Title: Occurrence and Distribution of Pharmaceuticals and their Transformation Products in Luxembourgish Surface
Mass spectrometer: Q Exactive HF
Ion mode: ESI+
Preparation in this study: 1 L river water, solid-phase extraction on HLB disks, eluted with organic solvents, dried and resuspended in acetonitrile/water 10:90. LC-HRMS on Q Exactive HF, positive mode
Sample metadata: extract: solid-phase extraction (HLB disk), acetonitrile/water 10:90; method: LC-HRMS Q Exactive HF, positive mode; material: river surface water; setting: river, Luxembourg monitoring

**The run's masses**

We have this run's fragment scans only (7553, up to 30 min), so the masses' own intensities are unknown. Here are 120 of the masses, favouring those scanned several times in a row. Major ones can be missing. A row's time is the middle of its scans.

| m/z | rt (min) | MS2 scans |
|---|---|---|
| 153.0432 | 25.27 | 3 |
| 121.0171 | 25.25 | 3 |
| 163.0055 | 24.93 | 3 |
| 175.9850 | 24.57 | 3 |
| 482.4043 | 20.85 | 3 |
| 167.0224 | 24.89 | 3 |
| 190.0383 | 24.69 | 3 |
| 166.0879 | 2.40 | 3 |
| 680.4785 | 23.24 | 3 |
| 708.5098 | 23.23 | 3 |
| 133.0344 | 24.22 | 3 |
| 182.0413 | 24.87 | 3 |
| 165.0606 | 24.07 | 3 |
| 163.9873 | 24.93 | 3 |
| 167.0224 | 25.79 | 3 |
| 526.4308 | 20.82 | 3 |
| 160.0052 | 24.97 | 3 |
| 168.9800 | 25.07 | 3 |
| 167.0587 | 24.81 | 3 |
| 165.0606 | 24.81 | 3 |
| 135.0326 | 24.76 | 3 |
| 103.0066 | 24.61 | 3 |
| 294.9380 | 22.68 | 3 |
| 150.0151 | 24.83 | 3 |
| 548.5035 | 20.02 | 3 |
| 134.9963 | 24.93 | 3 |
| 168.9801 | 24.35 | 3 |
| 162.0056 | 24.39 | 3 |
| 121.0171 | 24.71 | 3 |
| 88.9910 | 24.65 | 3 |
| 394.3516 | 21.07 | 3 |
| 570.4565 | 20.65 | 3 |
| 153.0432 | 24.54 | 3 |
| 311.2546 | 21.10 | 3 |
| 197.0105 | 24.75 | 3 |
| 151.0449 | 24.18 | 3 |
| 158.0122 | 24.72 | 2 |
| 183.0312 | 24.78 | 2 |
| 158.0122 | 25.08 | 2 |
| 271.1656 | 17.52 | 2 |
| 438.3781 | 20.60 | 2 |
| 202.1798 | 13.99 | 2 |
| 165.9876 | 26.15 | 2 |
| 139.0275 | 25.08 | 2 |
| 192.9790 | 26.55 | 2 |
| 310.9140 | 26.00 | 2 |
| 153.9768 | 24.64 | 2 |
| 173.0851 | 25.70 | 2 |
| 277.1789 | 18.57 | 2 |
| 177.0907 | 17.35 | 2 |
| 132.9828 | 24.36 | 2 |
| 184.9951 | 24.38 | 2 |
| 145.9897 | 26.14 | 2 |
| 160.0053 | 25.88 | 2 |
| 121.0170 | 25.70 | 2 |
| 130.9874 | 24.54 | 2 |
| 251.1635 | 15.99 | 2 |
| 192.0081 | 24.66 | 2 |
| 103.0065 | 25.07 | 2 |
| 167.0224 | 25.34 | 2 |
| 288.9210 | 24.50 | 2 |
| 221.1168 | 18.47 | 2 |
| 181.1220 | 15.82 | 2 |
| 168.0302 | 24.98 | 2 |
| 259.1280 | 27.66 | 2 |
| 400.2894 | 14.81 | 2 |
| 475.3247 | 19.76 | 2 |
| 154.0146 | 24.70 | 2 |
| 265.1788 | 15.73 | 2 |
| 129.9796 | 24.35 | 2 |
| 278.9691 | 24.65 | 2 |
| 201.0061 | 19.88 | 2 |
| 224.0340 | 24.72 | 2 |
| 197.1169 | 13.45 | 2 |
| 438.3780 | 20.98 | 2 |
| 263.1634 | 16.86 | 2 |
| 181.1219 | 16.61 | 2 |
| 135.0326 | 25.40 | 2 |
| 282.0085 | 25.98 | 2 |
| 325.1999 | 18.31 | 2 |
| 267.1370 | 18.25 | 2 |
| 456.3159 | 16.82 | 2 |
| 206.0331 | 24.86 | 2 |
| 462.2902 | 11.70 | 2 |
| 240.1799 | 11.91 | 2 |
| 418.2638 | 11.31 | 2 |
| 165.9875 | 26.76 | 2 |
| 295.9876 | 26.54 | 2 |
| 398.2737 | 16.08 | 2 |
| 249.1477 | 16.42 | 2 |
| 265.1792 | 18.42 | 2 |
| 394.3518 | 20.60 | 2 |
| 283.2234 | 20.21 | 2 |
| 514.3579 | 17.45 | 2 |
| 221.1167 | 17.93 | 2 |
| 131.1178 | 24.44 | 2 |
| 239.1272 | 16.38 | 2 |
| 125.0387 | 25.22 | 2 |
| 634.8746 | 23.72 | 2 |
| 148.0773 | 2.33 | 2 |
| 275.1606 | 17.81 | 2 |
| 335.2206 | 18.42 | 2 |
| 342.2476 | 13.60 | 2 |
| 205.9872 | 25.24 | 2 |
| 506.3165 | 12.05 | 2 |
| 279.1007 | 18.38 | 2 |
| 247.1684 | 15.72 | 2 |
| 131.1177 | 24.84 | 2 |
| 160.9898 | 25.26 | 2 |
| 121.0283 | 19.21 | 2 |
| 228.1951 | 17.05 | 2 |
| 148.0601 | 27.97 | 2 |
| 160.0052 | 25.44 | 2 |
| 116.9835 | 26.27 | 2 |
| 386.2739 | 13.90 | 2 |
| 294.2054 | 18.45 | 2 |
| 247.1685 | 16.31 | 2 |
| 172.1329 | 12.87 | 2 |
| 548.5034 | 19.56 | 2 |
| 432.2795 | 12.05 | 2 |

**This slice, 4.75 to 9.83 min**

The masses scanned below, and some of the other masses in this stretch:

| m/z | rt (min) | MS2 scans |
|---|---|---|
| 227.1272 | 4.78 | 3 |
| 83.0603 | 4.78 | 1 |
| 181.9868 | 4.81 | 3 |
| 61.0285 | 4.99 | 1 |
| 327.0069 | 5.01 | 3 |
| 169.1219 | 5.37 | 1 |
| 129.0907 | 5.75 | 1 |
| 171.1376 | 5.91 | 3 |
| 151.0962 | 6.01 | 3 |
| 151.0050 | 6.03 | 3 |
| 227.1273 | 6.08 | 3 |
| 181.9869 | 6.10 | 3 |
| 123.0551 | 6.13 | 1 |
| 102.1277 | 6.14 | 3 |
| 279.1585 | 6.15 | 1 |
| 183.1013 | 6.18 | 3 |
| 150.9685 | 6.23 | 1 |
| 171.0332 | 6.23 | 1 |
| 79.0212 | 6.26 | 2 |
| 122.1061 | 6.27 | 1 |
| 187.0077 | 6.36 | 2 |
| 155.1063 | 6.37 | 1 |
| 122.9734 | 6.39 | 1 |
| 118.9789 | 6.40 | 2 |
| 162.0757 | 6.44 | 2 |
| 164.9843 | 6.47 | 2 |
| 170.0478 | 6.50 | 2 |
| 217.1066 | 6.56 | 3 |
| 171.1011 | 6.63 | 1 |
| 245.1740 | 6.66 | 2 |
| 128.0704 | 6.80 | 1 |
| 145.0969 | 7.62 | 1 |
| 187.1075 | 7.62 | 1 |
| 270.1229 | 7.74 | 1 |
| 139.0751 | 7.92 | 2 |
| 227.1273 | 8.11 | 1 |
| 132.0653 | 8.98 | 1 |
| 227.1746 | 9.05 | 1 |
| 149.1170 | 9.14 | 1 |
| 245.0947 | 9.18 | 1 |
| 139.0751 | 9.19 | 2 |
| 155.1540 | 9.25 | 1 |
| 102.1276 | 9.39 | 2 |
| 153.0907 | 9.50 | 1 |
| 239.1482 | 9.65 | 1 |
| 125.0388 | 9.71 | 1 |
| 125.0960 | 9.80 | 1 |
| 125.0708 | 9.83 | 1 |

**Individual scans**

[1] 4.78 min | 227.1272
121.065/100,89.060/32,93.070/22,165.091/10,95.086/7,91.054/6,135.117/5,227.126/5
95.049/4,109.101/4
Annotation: Likely formula C12H18O4 ([M+H]+, ion C12H19O4+).
Chance of each structure for C12H18O4 [M+H]+:
- 2-[2-(2-phenoxyethoxy)ethoxy]ethanol, OCCOCCOCCOc1ccccc1 0.43
- none of these 0.57
Peak assignments:
- 89.060 C4H9O2+ loss of C8H10O2
- 91.054 C7H7+ loss of C5H12O4
- 93.070 C7H9+ loss of C5H10O4
- 95.049 C6H7O+ loss of C6H12O3
- 95.086 C7H11+ loss of C5H8O4
- 109.101 C8H13+ loss of C4H6O4
- 121.065 C8H9O+ loss of C4H10O3
- 135.117 C10H15+ loss of C2H4O4
- 165.091 C10H13O2+ loss of C2H6O2
- 227.126 C12H19O4+ (precursor)

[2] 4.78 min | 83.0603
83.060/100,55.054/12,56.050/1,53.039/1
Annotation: Likely formula C4H6N2 ([M+H]+, ion C4H7N2+).

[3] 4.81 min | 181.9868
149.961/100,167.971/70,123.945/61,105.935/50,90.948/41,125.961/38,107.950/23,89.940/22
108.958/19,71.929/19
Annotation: Reads as inorganic or metal-containing ion.

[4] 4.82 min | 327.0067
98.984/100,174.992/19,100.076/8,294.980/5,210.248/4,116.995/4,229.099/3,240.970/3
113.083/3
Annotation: Ion formula probably C9H19Cl3O4P+. This scan alone may not settle the call.
Chance of each structure for C9H18Cl3O4P [M+H]+:
- Tris(1-chloro-2-propyl)phosphate, CC(CCl)OP(=O)(OC(C)CCl)OC(C)CCl 0.20
- bis(1-chloropropan-2-yl) 2-chloropropyl phosphate, CC(Cl)COP(=O)(OC(C)CCl)OC(C)CCl 0.03
- Tris(2-chloropropyl) phosphate, CC(Cl)COP(=O)(OCC(C)Cl)OCC(C)Cl 0.03
- none of these 0.74
Peak assignments:
- 294.980 C8H15Cl3O3P+ loss of CH4O

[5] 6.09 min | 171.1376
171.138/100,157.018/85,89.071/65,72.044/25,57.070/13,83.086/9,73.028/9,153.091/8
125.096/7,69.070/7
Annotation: Likely formula C10H18O2 ([M+H]+, ion C10H19O2+).

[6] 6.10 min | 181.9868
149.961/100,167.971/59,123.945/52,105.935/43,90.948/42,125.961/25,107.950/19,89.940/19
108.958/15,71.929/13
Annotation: Reads as inorganic or metal-containing ion.

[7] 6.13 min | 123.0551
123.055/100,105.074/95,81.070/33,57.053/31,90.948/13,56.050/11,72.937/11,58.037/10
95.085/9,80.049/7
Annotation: Ion formula probably C6H7N2O+. This spectrum alone may not be enough to confirm it.

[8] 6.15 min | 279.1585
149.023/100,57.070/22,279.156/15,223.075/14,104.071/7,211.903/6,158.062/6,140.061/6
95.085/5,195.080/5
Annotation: Tentatively Dibutyl phthalate, CCCCOC(=O)c1ccccc1C(=O)OCCCC or a related isomer (C16H22O4, [M+H]+). Likely class: Benzene and substituted derivatives.
Peak assignments:
- 57.070 C4H9+
- 95.085 C7H11+ loss of C9H12O4
- 149.023 C8H5O3+ loss of C8H18O
- 195.080 C14H11O+
- 279.156 C16H23O4+ (precursor)

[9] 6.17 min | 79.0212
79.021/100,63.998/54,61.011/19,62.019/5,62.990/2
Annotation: Best structure, with high confidence: Dimethyl sulfoxide, C[S+](C)[O-] (C2H6OS, [M+H]+).
Chance of each structure for C2H6OS [M+H]+:
- Dimethyl sulfoxide, C[S+](C)[O-] 0.90
- none of these 0.10
Peak assignments:
- 61.011 C2H5S+ loss of H2O
- 79.021 C2H7OS+ (precursor)

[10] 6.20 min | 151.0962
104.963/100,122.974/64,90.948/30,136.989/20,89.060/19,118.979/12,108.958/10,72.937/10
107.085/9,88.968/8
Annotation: Likely formula C6H14O4 ([M+H]+, ion C6H15O4+). Much of the strong signal is not assigned to this ion.

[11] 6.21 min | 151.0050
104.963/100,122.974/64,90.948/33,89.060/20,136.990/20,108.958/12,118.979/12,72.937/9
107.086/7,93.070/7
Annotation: Reads as inorganic or metal-containing ion.

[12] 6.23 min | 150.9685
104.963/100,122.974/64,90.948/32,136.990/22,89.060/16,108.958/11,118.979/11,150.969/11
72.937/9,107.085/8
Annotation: Reads as inorganic or metal-containing ion.

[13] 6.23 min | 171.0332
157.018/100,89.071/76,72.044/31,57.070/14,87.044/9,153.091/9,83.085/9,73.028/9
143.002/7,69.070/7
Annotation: Likely calcium adduct ion: CaC6H11O3+.

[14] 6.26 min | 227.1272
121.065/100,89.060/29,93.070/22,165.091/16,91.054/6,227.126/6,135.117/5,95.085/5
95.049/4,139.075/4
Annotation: Likely formula C12H18O4 ([M+H]+, ion C12H19O4+).
Chance of each structure for C12H18O4 [M+H]+:
- 2-[2-(2-phenoxyethoxy)ethoxy]ethanol, OCCOCCOCCOc1ccccc1 0.43
- none of these 0.57
Peak assignments:
- 89.060 C4H9O2+ loss of C8H10O2
- 91.054 C7H7+ loss of C5H12O4
- 93.070 C7H9+ loss of C5H10O4
- 95.049 C6H7O+ loss of C6H12O3
- 95.085 C7H11+ loss of C5H8O4
- 121.065 C8H9O+ loss of C4H10O3
- 135.117 C10H15+ loss of C2H4O4
- 139.075 C8H11O2+ loss of C4H8O2
- 165.091 C10H13O2+ loss of C2H6O2
- 227.126 C12H19O4+ (precursor)

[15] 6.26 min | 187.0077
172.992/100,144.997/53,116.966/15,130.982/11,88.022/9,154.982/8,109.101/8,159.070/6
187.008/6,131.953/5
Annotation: Neutral losses: C2H2O to 144.997. No formula scored well. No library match.

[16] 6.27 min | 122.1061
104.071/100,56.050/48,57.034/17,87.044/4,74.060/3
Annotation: No formula scored well. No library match.

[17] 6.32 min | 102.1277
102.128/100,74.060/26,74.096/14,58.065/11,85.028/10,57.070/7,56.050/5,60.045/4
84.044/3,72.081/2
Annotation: Ion formula C6H16N+; adduct and structure open.

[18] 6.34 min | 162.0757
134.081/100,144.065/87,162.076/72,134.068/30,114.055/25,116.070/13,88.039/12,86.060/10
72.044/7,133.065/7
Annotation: Likely formula C6H11NO4 ([M+H]+, ion C6H12NO4+).
Peak assignments:
- 72.044 C3H6NO+ loss of C3H6O3
- 86.060 C4H8NO+ loss of C2H4O3
- 88.039 C3H6NO2+ loss of C3H6O2
- 114.055 C5H8NO2+ loss of CH4O2
- 116.070 C5H10NO2+ loss of CH2O2
- 134.081 C5H12NO3+ loss of CO
- 144.065 C6H10NO3+ loss of H2O
- 162.076 C6H12NO4+ (precursor)

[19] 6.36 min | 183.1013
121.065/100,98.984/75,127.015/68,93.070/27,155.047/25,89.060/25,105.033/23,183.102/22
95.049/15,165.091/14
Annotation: Likely formula C10H14O3 ([M+H]+, ion C10H15O3+).
Chance of each structure for C10H14O3 [M+H]+:
- 2-(2-phenoxyethoxy)ethanol, OCCOCCOc1ccccc1 0.23
- none of these 0.77
Peak assignments:
- 89.060 C4H9O2+ loss of C6H6O
- 93.070 C7H9+ loss of C3H6O3
- 95.049 C6H7O+ loss of C4H8O2
- 105.033 C7H5O+
- 121.065 C8H9O+ loss of C2H6O2
- 165.091 C10H13O2+ loss of H2O
- 183.102 C10H15O3+ (precursor)

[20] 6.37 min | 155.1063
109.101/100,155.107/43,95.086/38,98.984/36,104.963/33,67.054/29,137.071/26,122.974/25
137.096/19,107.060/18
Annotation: Likely formula C9H14O2 ([M+H]+, ion C9H15O2+).
Peak assignments:
- 67.054 C5H7+ loss of C4H8O2
- 95.086 C7H11+ loss of C2H4O2
- 109.101 C8H13+ loss of CH2O2
- 137.096 C9H13O+ loss of H2O
- 155.107 C9H15O2+ (precursor)

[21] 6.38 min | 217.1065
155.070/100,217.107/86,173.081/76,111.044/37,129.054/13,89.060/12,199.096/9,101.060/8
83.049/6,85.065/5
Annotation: Tentatively Lactone G (AA-DEG), O=C1CCCCC(=O)OCCOCCO1 or a related isomer (C10H16O5, [M+H]+).
Chance of each structure for C10H16O5 [M+H]+:
- Lactone G (AA-DEG), O=C1CCCCC(=O)OCCOCCO1 0.47
- none of these 0.53
Peak assignments:
- 83.049 C5H7O+ loss of C5H10O4
- 85.065 C5H9O+ loss of C5H8O4
- 89.060 C4H9O2+ loss of C6H8O3
- 101.060 C5H9O2+ loss of C5H8O3
- 111.044 C6H7O2+ loss of C4H10O3
- 129.054 C6H9O3+ loss of C4H8O2
- 155.070 C8H11O3+ loss of C2H6O2
- 173.081 C8H13O4+ loss of C2H4O
- 199.096 C10H15O4+ loss of H2O
- 217.107 C10H17O5+ (precursor)

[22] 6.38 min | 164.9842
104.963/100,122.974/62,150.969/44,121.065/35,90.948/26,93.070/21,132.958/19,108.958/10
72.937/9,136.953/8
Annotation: Likely iron adduct ion: FeC3H9O4+.

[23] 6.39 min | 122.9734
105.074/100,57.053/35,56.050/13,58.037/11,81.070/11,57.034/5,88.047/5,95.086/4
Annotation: No formula scored well. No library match.

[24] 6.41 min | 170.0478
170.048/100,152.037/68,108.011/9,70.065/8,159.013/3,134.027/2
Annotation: [M+H]+ of C4H11NO4S; best candidate, uncertain: 2-(2-hydroxyethylamino)ethanesulfonic acid, O=S(=O)(O)CCNCCO. Likely class: Organic sulfonic acids and derivatives.
Chance of each structure for C4H11NO4S [M+H]+:
- 2-(2-hydroxyethylamino)ethanesulfonic acid, O=S(=O)(O)CCNCCO 0.58
- none of these 0.42
Peak assignments:
- 70.065 C4H8N+
- 108.011 C2H6NO2S+ loss of C2H6O2
- 152.037 C4H10NO3S+ loss of H2O
- 170.048 C4H12NO4S+ (precursor)

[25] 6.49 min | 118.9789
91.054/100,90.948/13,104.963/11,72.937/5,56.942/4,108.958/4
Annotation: Neutral losses: C2H4 to 90.948. No formula scored well. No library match.

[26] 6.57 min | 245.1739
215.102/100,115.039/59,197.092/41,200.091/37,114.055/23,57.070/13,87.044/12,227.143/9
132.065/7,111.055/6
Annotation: Ion formula probably C13H25O4+. This scan alone may not settle the call.

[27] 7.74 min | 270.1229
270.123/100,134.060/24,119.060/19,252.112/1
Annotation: Likely formula C15H15N3O2 ([M+H]+, ion C15H16N3O2+).
Peak assignments:
- 119.060 C7H7N2+ loss of C8H9NO2
- 134.060 C8H8NO+ loss of C7H8N2O
- 252.112 C15H14N3O+ loss of H2O
- 270.123 C15H16N3O2+ (precursor)

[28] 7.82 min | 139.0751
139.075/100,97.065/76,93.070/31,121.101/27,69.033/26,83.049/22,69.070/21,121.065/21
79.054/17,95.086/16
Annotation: Ion formula C8H11O2+; adduct and structure open.
Chance of each structure for C8H10O2 [M+H]+:
- 2-Acetyl-3,5-dimethylfuran, CC(=O)c1oc(C)cc1C 0.04
- 3-Acetyl-2,5-dimethylfuran, CC(=O)c1cc(C)oc1C 0.04
- 1-(4,5-dimethylfuran-2-yl)ethanone, CC(=O)c1cc(C)c(C)o1 0.04
- [(E)-hex-2-en-4-ynyl] acetate, CC#CC=CCOC(C)=O 0.03
- none of these 0.85
Peak assignments:
- 69.033 C4H5O+ loss of C4H6O
- 69.070 C5H9+ loss of C3H2O2
- 79.054 C6H7+ loss of C2H4O2
- 83.049 C5H7O+ loss of C3H4O
- 93.070 C7H9+ loss of CH2O2
- 95.086 C7H11+ loss of CO2
- 97.065 C6H9O+ loss of C2H2O
- 121.065 C8H9O+ loss of H2O
- 139.075 C8H11O2+ (precursor)

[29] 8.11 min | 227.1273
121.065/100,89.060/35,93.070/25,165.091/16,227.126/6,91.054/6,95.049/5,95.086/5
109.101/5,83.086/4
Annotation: Likely formula C12H18O4 ([M+H]+, ion C12H19O4+).
Chance of each structure for C12H18O4 [M+H]+:
- 2-[2-(2-phenoxyethoxy)ethoxy]ethanol, OCCOCCOCCOc1ccccc1 0.43
- none of these 0.57
Peak assignments:
- 83.086 C6H11+ loss of C6H8O4
- 89.060 C4H9O2+ loss of C8H10O2
- 91.054 C7H7+ loss of C5H12O4
- 93.070 C7H9+ loss of C5H10O4
- 95.049 C6H7O+ loss of C6H12O3
- 95.086 C7H11+ loss of C5H8O4
- 109.101 C8H13+ loss of C4H6O4
- 121.065 C8H9O+ loss of C4H10O3
- 165.091 C10H13O2+ loss of C2H6O2
- 227.126 C12H19O4+ (precursor)

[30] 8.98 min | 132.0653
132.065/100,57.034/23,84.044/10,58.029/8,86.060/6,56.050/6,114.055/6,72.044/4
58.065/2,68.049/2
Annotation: Ion formula C5H10NO3+; adduct and structure open.
Peak assignments:
- 56.050 C3H6N+ loss of C2H4O3
- 57.034 C3H5O+ loss of C2H5NO2
- 58.029 C2H4NO+ loss of C3H6O2
- 58.065 C3H8N+ loss of C2H2O3
- 68.049 C4H6N+ loss of CH2O2 + H2O
- 72.044 C3H6NO+ loss of C2H4O2
- 84.044 C4H6NO+ loss of CH4O2
- 86.060 C4H8NO+ loss of CH2O2
- 114.055 C5H8NO2+ loss of H2O
- 132.065 C5H10NO3+ (precursor)

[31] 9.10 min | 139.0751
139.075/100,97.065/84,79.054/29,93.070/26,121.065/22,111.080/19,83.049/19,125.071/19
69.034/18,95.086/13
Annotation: Likely formula C8H10O2 ([M+H]+, ion C8H11O2+).
Peak assignments:
- 69.034 C4H5O+ loss of C4H6O
- 79.054 C6H7+ loss of C2H4O2
- 83.049 C5H7O+ loss of C3H4O
- 93.070 C7H9+ loss of CH2O2
- 95.086 C7H11+ loss of CO2
- 97.065 C6H9O+ loss of C2H2O
- 111.080 C7H11O+ loss of CO
- 121.065 C8H9O+ loss of H2O
- 139.075 C8H11O2+ (precursor)

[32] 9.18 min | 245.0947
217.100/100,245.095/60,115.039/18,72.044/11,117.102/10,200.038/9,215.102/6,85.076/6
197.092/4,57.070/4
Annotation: Ion formula probably C10H17N2O3S+.
Peak assignments:
- 72.044 C3H6NO+ loss of C7H11NO2S
- 85.076 C4H9N2+ loss of C6H8O3S
- 115.039 C5H7O3+ loss of C5H10N2S
- 117.102 C5H13N2O+ loss of C5H4O2S
- 197.092 C9H13N2O3+ loss of CH4S
- 200.038 C8H10NO3S+ loss of C2H7N
- 217.100 C9H17N2O2S+ loss of CO
- 245.095 C10H17N2O3S+ (precursor)

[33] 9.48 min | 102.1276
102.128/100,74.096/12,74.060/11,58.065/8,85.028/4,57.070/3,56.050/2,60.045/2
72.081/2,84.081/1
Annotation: Ion formula C6H16N+; adduct and structure open. Likely class: Organonitrogen compounds. May be an in-source fragment.
Peak assignments:
- 57.070 C4H9+ loss of C2H7N
- 58.065 C3H8N+ loss of C3H8
- 72.081 C4H10N+ loss of C2H6
- 74.096 C4H12N+ loss of C2H4
- 102.128 C6H16N+ (precursor)

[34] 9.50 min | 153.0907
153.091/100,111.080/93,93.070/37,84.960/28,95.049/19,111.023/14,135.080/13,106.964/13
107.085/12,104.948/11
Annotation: Ion formula C9H13O2+; adduct and structure open.
Peak assignments:
- 93.070 C7H9+ loss of C2H4O2
- 95.049 C6H7O+ loss of C3H6O
- 107.085 C8H11+ loss of CH2O2
- 111.080 C7H11O+ loss of C2H2O
- 135.080 C9H11O+ loss of H2O
- 153.091 C9H13O2+ (precursor)

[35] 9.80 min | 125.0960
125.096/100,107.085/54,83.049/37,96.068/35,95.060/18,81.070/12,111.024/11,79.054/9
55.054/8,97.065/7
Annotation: Ion formula C8H13O+; adduct and structure open.
Peak assignments:
- 55.054 C4H7+ loss of C4H6O
- 79.054 C6H7+ loss of C2H6O
- 81.070 C6H9+ loss of C2H4O
- 83.049 C5H7O+ loss of C3H6
- 97.065 C6H9O+ loss of C2H4
- 107.085 C8H11+ loss of H2O
- 125.096 C8H13O+ (precursor)

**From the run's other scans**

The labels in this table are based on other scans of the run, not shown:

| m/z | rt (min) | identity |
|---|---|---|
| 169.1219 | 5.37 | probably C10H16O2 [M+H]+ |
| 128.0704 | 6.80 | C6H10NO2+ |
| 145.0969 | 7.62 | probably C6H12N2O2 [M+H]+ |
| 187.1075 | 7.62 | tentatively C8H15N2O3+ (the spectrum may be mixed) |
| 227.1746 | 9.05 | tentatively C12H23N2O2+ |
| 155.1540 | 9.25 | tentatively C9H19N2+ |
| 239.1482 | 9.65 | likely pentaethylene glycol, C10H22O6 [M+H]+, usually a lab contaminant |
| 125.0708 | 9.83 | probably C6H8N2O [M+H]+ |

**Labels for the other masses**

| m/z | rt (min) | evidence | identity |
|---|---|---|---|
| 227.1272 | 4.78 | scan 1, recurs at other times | probably C12H18O4 [M+H]+ (perhaps background, or a peak's tail) |
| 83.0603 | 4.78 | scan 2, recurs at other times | probably C4H6N2 [M+H]+ (perhaps background, or a peak's tail) |
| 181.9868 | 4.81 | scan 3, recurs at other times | probably an inorganic or metal-containing ion (perhaps background, or a peak's tail) |
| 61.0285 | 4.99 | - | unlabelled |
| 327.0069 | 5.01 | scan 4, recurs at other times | tentatively C9H19Cl3O4P+ (perhaps background, or a peak's tail) |
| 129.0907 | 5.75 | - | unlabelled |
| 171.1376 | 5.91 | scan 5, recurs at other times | probably C10H18O2 [M+H]+ (perhaps background, or a peak's tail) |
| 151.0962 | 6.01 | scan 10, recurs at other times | probably C6H14O4 [M+H]+ (the spectrum may be mixed) (perhaps background, or a peak's tail) |
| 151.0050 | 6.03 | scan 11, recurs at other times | probably an inorganic or metal-containing ion (perhaps background, or a peak's tail) |
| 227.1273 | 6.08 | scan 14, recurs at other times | probably C12H18O4 [M+H]+ (perhaps background, or a peak's tail) |
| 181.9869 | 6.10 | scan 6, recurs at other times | probably an inorganic or metal-containing ion (perhaps background, or a peak's tail) |
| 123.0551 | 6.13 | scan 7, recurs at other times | tentatively C6H7N2O+ (perhaps background, or a peak's tail) |
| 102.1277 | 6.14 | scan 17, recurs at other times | probably C6H16N+ (perhaps background, or a peak's tail) |
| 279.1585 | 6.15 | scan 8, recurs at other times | tentatively Dibutyl phthalate or an isomer, C16H22O4 [M+H]+, usually a lab contaminant (perhaps background, or a peak's tail) |
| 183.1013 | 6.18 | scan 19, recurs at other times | probably C10H14O3 [M+H]+ (perhaps background, or a peak's tail) |
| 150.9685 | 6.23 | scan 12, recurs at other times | probably an inorganic or metal-containing ion (perhaps background, or a peak's tail) |
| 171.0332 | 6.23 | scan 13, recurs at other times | probably a calcium adduct ion (perhaps background, or a peak's tail) |
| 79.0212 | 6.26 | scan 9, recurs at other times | Dimethyl sulfoxide, C2H6OS [M+H]+, usually a lab contaminant (perhaps background, or a peak's tail) |
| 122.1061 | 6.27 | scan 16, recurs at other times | unlabelled (perhaps background, or a peak's tail) |
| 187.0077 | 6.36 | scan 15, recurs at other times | unlabelled (perhaps background, or a peak's tail) |
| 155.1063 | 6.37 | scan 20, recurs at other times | probably C9H14O2 [M+H]+ (perhaps background, or a peak's tail) |
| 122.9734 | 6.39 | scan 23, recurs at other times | unlabelled (perhaps background, or a peak's tail) |
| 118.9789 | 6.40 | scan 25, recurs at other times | unlabelled (perhaps background, or a peak's tail) |
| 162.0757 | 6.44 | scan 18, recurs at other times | probably C6H11NO4 [M+H]+ (perhaps background, or a peak's tail) |
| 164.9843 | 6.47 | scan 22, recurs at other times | probably an iron adduct ion (perhaps background, or a peak's tail) |
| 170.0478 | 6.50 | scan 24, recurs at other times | tentatively 2-(2-hydroxyethylamino)ethanesulfonic acid, C4H11NO4S [M+H]+ (perhaps background, or a peak's tail) |
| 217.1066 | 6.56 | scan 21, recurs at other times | tentatively Lactone G (AA-DEG) or an isomer, C10H16O5 [M+H]+, usually a lab contaminant (perhaps background, or a peak's tail) |
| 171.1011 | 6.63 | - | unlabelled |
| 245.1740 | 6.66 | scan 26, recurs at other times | tentatively C13H25O4+ (perhaps background, or a peak's tail) |
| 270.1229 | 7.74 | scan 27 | probably C15H15N3O2 [M+H]+ |
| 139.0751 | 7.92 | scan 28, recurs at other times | C8H11O2+ (perhaps background, or a peak's tail) |
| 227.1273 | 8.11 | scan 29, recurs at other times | probably C12H18O4 [M+H]+ (perhaps background, or a peak's tail) |
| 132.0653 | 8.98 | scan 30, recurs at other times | C5H10NO3+ (perhaps background, or a peak's tail) |
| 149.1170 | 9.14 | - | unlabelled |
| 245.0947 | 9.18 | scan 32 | tentatively C10H17N2O3S+ |
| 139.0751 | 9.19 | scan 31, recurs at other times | probably C8H10O2 [M+H]+ (perhaps background, or a peak's tail) |
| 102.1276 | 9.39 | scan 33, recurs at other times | C6H16N+ (perhaps background, or a peak's tail) |
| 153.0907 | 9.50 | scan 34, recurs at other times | C9H13O2+ (perhaps background, or a peak's tail) |
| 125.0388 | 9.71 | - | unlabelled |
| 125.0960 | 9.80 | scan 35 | C8H13O+ |